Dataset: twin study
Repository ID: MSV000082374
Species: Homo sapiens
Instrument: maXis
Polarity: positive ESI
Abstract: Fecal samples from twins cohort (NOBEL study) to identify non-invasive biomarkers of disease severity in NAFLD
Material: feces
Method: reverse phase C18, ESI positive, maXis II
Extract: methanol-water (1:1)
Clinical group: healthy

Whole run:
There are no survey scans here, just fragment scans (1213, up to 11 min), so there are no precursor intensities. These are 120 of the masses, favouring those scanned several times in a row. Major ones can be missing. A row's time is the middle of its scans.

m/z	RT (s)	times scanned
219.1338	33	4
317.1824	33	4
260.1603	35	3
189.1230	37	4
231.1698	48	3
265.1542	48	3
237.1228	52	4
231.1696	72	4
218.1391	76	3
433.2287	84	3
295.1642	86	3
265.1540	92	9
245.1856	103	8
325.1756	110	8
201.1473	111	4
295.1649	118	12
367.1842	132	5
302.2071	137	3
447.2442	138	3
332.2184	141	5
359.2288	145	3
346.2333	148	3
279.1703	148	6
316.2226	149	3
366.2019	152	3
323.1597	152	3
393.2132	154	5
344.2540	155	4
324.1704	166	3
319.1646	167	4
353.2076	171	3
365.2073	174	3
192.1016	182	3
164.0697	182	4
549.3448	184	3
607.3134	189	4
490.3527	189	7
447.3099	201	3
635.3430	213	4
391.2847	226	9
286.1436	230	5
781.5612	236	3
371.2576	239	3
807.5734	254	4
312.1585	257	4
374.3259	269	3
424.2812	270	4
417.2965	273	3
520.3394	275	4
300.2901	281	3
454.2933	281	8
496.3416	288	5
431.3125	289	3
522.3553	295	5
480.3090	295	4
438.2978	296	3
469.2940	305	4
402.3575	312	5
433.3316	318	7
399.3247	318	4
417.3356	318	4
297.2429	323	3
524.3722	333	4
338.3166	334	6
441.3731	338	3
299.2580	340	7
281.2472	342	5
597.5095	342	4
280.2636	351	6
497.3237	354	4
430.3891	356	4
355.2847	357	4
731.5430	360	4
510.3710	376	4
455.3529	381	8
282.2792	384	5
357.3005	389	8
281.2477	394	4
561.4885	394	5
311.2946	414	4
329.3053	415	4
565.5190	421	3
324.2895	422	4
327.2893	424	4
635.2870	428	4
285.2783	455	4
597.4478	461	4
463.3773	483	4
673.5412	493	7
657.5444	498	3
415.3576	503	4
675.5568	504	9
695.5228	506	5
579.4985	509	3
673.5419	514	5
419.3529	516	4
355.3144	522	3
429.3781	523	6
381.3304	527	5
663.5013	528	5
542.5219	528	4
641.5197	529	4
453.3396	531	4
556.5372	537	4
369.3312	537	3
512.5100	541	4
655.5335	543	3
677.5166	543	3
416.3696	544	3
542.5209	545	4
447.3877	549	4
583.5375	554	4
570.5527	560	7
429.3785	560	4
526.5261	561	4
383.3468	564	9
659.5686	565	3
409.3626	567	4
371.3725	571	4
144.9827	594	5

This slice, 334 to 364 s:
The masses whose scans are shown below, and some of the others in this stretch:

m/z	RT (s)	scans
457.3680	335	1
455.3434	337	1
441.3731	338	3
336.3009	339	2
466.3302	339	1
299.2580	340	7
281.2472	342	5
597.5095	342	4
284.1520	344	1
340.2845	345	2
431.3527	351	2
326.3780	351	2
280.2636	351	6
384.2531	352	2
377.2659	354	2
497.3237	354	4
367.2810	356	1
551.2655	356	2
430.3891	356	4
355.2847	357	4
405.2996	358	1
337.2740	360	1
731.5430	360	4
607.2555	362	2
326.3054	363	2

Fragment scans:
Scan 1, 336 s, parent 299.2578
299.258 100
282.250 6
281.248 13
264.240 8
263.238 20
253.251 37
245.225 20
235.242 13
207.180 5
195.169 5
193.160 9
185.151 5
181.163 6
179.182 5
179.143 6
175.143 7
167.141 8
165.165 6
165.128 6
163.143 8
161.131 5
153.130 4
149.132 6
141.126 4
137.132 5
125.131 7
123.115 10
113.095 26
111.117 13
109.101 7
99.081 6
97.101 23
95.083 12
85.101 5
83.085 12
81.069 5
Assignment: The ion is C18H35O3+. This scan alone may not settle the call.
Peak formulas, by exact mass: 81.069 = C6H9+; 83.085 = C6H11+; 85.101 = C6H13+; 97.101 = C7H13+; 99.081 = C6H11O+; 109.101 = C8H13+; 111.117 = C8H15+; 113.095 = C7H13O+; 123.115 = C9H15+; 137.132 = C10H17+; 141.126 = C9H17O+; 149.132 = C11H17+; 245.225 = C18H29+ (3 H2O lost); 253.251 = C17H33O+ (CH2O2 lost); 299.258 = C18H35O3+ (precursor)
Possible structures for C18H34O3 [M+H]+ (probability): FA 18:1+1O, CCCCCCCCC1OC1CCCCCCCC(=O)O, p=0.23; other, p=0.77

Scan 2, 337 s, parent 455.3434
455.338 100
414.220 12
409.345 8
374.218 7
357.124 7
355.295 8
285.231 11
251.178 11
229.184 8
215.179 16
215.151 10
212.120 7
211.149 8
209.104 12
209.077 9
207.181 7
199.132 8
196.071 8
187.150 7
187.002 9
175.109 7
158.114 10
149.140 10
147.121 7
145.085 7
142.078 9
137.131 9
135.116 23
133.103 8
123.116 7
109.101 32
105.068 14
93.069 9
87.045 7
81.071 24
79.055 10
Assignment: Low-mass fragments fit 137.131 C10H17+, 135.116 C10H15+, 123.116 C9H15+, 109.101 C8H13+, 93.069 C7H9+.

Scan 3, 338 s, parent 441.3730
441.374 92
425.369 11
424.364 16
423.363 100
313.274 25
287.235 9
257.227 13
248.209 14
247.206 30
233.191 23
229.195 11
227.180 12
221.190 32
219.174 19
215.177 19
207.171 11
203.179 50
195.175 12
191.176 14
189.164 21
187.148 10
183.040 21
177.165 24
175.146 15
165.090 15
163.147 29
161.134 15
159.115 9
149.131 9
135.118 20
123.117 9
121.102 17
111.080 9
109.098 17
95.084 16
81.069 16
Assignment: Low-mass fragments fit 163.147 C12H19+, 149.131 C11H17+, 123.117 C9H15+, 95.084 C7H11+, 81.069 C6H9+.

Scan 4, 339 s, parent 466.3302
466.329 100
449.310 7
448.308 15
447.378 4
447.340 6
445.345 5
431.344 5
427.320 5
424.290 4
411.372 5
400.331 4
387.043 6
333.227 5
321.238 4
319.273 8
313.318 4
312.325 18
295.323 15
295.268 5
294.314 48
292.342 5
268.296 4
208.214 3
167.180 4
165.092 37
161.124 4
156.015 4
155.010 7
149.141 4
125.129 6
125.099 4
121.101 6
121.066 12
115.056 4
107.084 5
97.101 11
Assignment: Tentative composition C23H49NO6P+. Class: Glycerophospholipids.
Peak formulas, by exact mass: 97.101 = C7H13+; 121.101 = C9H13+; 155.010 = C3H8O5P+; 294.314 = C20H40N+; 312.325 = C20H42NO+; 466.329 = C23H49NO6P+ (precursor)

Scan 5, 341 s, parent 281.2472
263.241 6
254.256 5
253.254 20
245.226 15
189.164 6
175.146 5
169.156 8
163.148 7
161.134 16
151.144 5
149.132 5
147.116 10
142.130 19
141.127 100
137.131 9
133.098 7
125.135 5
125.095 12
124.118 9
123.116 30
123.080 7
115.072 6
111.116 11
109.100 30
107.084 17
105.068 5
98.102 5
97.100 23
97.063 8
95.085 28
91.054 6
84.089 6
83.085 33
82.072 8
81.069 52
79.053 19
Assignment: The ion is C18H33O2+.
Peak formulas, by exact mass: 79.053 = C6H7+; 81.069 = C6H9+; 83.085 = C6H11+; 91.054 = C7H7+; 95.085 = C7H11+; 107.084 = C8H11+; 109.100 = C8H13+; 111.116 = C8H15+; 123.080 = C8H11O+; 123.116 = C9H15+; 125.095 = C8H13O+; 137.131 = C10H17+; 141.127 = C9H17O+; 147.116 = C11H15+; 149.132 = C11H17+; 163.148 = C12H19+; 245.226 = C18H29+ (2 H2O lost)

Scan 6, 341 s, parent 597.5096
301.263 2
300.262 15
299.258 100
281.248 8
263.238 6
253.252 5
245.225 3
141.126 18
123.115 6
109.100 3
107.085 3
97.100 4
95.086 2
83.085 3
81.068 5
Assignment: The ion is C36H69O6+. Class: Fatty Acyls.
Peak formulas, by exact mass: 97.100 = C7H13+; 123.115 = C9H15+; 141.126 = C9H17O+; 253.252 = C17H33O+; 281.248 = C18H33O2+; 299.258 = C18H35O3+

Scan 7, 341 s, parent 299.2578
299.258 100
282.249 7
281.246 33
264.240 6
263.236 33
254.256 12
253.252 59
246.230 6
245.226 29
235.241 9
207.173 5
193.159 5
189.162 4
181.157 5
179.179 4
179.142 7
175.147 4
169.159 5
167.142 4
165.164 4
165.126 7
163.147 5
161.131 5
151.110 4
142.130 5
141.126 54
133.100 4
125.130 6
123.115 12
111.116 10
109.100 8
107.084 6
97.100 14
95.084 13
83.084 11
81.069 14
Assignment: The ion is C18H35O3+. Class: Fatty Acyls.
Peak formulas, by exact mass: 81.069 = C6H9+; 95.084 = C7H11+; 97.100 = C7H13+; 107.084 = C8H11+; 109.100 = C8H13+; 111.116 = C8H15+; 123.115 = C9H15+; 133.100 = C10H13+; 141.126 = C9H17O+; 151.110 = C10H15O+; 161.131 = C12H17+; 163.147 = C12H19+; 167.142 = C11H19O+; 169.159 = C11H21O+; 179.179 = C13H23+; 181.157 = C12H21O+; 235.241 = C17H31+ (CH2O2 + H2O lost); 245.226 = C18H29+ (3 H2O lost); 253.252 = C17H33O+ (CH2O2 lost); 263.236 = C18H31O+ (2 H2O lost); 281.246 = C18H33O2+ (H2O lost); 299.258 = C18H35O3+ (precursor)

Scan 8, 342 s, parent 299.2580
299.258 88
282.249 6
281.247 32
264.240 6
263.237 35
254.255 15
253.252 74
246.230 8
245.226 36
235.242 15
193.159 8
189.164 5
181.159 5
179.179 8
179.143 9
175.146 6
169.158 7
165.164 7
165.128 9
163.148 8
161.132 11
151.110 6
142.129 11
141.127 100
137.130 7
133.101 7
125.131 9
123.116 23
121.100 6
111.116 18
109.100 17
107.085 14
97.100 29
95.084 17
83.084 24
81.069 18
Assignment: The ion is C18H35O3+. Class: Fatty Acyls.
Peak formulas, by exact mass: 81.069 = C6H9+; 83.084 = C6H11+; 97.100 = C7H13+; 107.085 = C8H11+; 109.100 = C8H13+; 111.116 = C8H15+; 121.100 = C9H13+; 123.116 = C9H15+; 125.131 = C9H17+; 133.101 = C10H13+; 141.127 = C9H17O+; 151.110 = C10H15O+; 161.132 = C12H17+; 163.148 = C12H19+; 165.164 = C12H21+; 169.158 = C11H21O+; 179.179 = C13H23+; 235.242 = C17H31+ (CH2O2 + H2O lost); 245.226 = C18H29+ (3 H2O lost); 253.252 = C17H33O+ (CH2O2 lost); 281.247 = C18H33O2+ (H2O lost); 299.258 = C18H35O3+ (precursor)

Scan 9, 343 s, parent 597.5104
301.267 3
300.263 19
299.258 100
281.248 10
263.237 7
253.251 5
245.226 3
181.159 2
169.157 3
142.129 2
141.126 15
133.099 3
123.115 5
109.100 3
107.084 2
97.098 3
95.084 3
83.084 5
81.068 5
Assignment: The ion is C36H69O6+. Class: Fatty Acyls.
Peak formulas, by exact mass: 141.126 = C9H17O+; 253.251 = C17H33O+; 299.258 = C18H35O3+

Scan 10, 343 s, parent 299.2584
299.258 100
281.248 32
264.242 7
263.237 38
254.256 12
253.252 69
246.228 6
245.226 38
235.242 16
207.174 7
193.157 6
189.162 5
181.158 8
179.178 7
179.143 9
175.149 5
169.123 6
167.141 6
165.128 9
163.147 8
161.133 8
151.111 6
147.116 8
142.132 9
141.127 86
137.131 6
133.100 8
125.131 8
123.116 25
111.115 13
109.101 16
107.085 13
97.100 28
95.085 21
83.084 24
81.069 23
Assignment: The ion is C18H35O3+. Class: Fatty Acyls.
Peak formulas, by exact mass: 81.069 = C6H9+; 83.084 = C6H11+; 95.085 = C7H11+; 97.100 = C7H13+; 107.085 = C8H11+; 109.101 = C8H13+; 111.115 = C8H15+; 123.116 = C9H15+; 125.131 = C9H17+; 133.100 = C10H13+; 137.131 = C10H17+; 141.127 = C9H17O+; 147.116 = C11H15+; 151.111 = C10H15O+; 161.133 = C12H17+; 163.147 = C12H19+; 179.178 = C13H23+; 181.158 = C12H21O+; 235.242 = C17H31+ (CH2O2 + H2O lost); 245.226 = C18H29+ (3 H2O lost); 253.252 = C17H33O+ (CH2O2 lost); 263.237 = C18H31O+ (2 H2O lost); 281.248 = C18H33O2+ (H2O lost); 299.258 = C18H35O3+ (precursor)

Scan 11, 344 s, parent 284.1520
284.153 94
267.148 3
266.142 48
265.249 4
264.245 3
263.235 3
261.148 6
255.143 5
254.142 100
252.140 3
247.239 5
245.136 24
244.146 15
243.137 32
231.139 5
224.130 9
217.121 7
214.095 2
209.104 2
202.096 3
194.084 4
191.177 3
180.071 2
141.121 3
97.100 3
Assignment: Neutral losses: CH2O to 254.142. Formula candidates: C14H23ClN3O+ 0.56; C13H23N3O2P+ 0.15. If right, neutral C14H22ClN3O, [M+H]+. Under C14H23ClN3O+: assigned ions: 266.142 C14H21ClN3+, 254.142 C13H21ClN3+, 244.146 C13H23ClNO+.

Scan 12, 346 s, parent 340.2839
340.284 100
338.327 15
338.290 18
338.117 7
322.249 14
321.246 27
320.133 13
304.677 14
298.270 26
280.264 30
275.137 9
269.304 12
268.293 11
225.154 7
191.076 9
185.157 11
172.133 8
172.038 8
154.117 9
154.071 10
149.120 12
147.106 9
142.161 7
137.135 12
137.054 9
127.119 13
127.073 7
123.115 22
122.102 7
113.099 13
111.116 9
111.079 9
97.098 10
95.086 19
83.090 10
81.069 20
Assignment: Tentative composition C20H38NO3+. Some main peaks are unassigned, so the spectrum may be mixed.

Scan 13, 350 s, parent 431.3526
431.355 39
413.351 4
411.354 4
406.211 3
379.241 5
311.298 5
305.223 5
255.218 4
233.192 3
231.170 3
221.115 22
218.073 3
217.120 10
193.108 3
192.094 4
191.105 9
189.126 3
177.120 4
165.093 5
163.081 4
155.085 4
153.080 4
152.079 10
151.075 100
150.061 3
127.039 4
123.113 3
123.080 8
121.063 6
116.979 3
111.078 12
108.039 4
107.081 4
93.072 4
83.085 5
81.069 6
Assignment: Tentative composition C28H47O3+.
Peak formulas, by exact mass: 81.069 = C6H9+; 83.085 = C6H11+; 121.063 = C8H9O+; 123.080 = C8H11O+; 127.039 = C6H7O3+; 151.075 = C9H11O2+; 155.085 = C12H11+; 191.105 = C12H15O2+; 221.115 = C13H17O3+; 431.355 = C28H47O3+ (precursor)

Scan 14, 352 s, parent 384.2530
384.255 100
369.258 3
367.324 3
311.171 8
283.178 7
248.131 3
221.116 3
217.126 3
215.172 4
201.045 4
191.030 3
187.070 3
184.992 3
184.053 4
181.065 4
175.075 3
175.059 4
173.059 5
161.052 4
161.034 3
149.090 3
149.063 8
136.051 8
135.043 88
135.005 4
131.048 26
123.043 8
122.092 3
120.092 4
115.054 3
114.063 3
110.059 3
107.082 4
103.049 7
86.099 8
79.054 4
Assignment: Low-mass fragments fit 103.049 C3H7N2O2+. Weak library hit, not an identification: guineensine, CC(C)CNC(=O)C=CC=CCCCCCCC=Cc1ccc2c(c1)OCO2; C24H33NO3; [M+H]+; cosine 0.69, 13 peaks.

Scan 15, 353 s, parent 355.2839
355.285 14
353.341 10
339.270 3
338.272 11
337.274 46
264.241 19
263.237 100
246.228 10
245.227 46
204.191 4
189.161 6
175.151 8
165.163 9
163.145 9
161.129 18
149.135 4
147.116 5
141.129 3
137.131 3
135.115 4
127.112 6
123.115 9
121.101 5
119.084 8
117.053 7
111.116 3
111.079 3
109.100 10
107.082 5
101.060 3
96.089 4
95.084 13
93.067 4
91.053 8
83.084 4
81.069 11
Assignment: C21H39O4+; most likely C21H38O4 as [M+H]+. No structure assigned. Class: Fatty Acyls.
Peak formulas, by exact mass: 81.069 = C6H9+; 91.053 = C7H7+; 95.084 = C7H11+; 109.100 = C8H13+; 117.053 = C5H9O3+; 119.084 = C9H11+; 121.101 = C9H13+; 123.115 = C9H15+; 127.112 = C8H15O+; 147.116 = C11H15+; 165.163 = C12H21+; 263.237 = C18H31O+ (C3H8O3 lost); 337.274 = C21H37O3+ (H2O lost); 355.285 = C21H39O4+ (precursor)

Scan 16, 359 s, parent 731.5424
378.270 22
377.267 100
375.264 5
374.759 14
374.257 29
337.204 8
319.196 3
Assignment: Elutes with scan 15, and the two masses fit one molecule, C21H38O4, as [M+H]+ there and [2M+Na]+ here. So this ion is probably C42H76NaO8+.
Peak formulas, by exact mass: 377.267 = C23H37O4+

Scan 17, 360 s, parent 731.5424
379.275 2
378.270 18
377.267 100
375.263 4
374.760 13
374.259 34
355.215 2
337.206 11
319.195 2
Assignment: Comes out with scan 15, and the two masses fit one molecule, C21H38O4, as [M+H]+ there and [2M+Na]+ here. The ion is then C42H76NaO8+.
Peak formulas, by exact mass: 374.259 = C27H34O+•

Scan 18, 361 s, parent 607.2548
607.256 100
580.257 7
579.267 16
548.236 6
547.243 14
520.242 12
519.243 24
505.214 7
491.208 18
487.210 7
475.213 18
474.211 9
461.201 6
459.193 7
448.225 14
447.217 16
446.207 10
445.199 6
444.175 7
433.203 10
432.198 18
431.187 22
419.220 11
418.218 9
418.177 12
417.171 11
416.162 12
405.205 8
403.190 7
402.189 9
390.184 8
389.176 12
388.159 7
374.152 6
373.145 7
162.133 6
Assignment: Neutral losses: C5H8O4 to 475.213, C6H10O5 to 445.199.

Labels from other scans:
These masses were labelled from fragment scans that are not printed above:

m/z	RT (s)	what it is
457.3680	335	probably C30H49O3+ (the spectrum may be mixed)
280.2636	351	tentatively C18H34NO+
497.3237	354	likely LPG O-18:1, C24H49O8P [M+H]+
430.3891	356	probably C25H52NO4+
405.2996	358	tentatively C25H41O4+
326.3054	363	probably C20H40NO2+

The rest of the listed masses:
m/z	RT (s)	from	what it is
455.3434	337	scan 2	not assigned
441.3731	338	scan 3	not assigned
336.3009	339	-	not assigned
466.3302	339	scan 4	tentatively C23H49NO6P+
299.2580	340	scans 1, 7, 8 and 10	probably C18H35O3+
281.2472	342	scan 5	C18H33O2+
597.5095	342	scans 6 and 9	C36H69O6+
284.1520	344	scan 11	not assigned
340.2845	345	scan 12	tentatively C20H38NO3+ (the spectrum may be mixed)
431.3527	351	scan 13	tentatively C28H47O3+
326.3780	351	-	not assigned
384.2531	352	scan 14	not assigned
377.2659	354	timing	probably [M+Na]+ of the molecule that gives 355.2847 (C21H38O4)
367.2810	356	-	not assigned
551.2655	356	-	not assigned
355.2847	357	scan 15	probably C21H38O4 [M+H]+
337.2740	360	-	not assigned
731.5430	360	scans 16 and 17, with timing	probably [2M+Na]+ of the molecule that gives 355.2847 (C21H38O4)
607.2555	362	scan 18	not assigned

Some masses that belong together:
- At 357 s, 3 masses probably come from one molecule, C21H38O4: 355.2847 [M+H]+, 377.2659 [M+Na]+ and 731.5430 [2M+Na]+.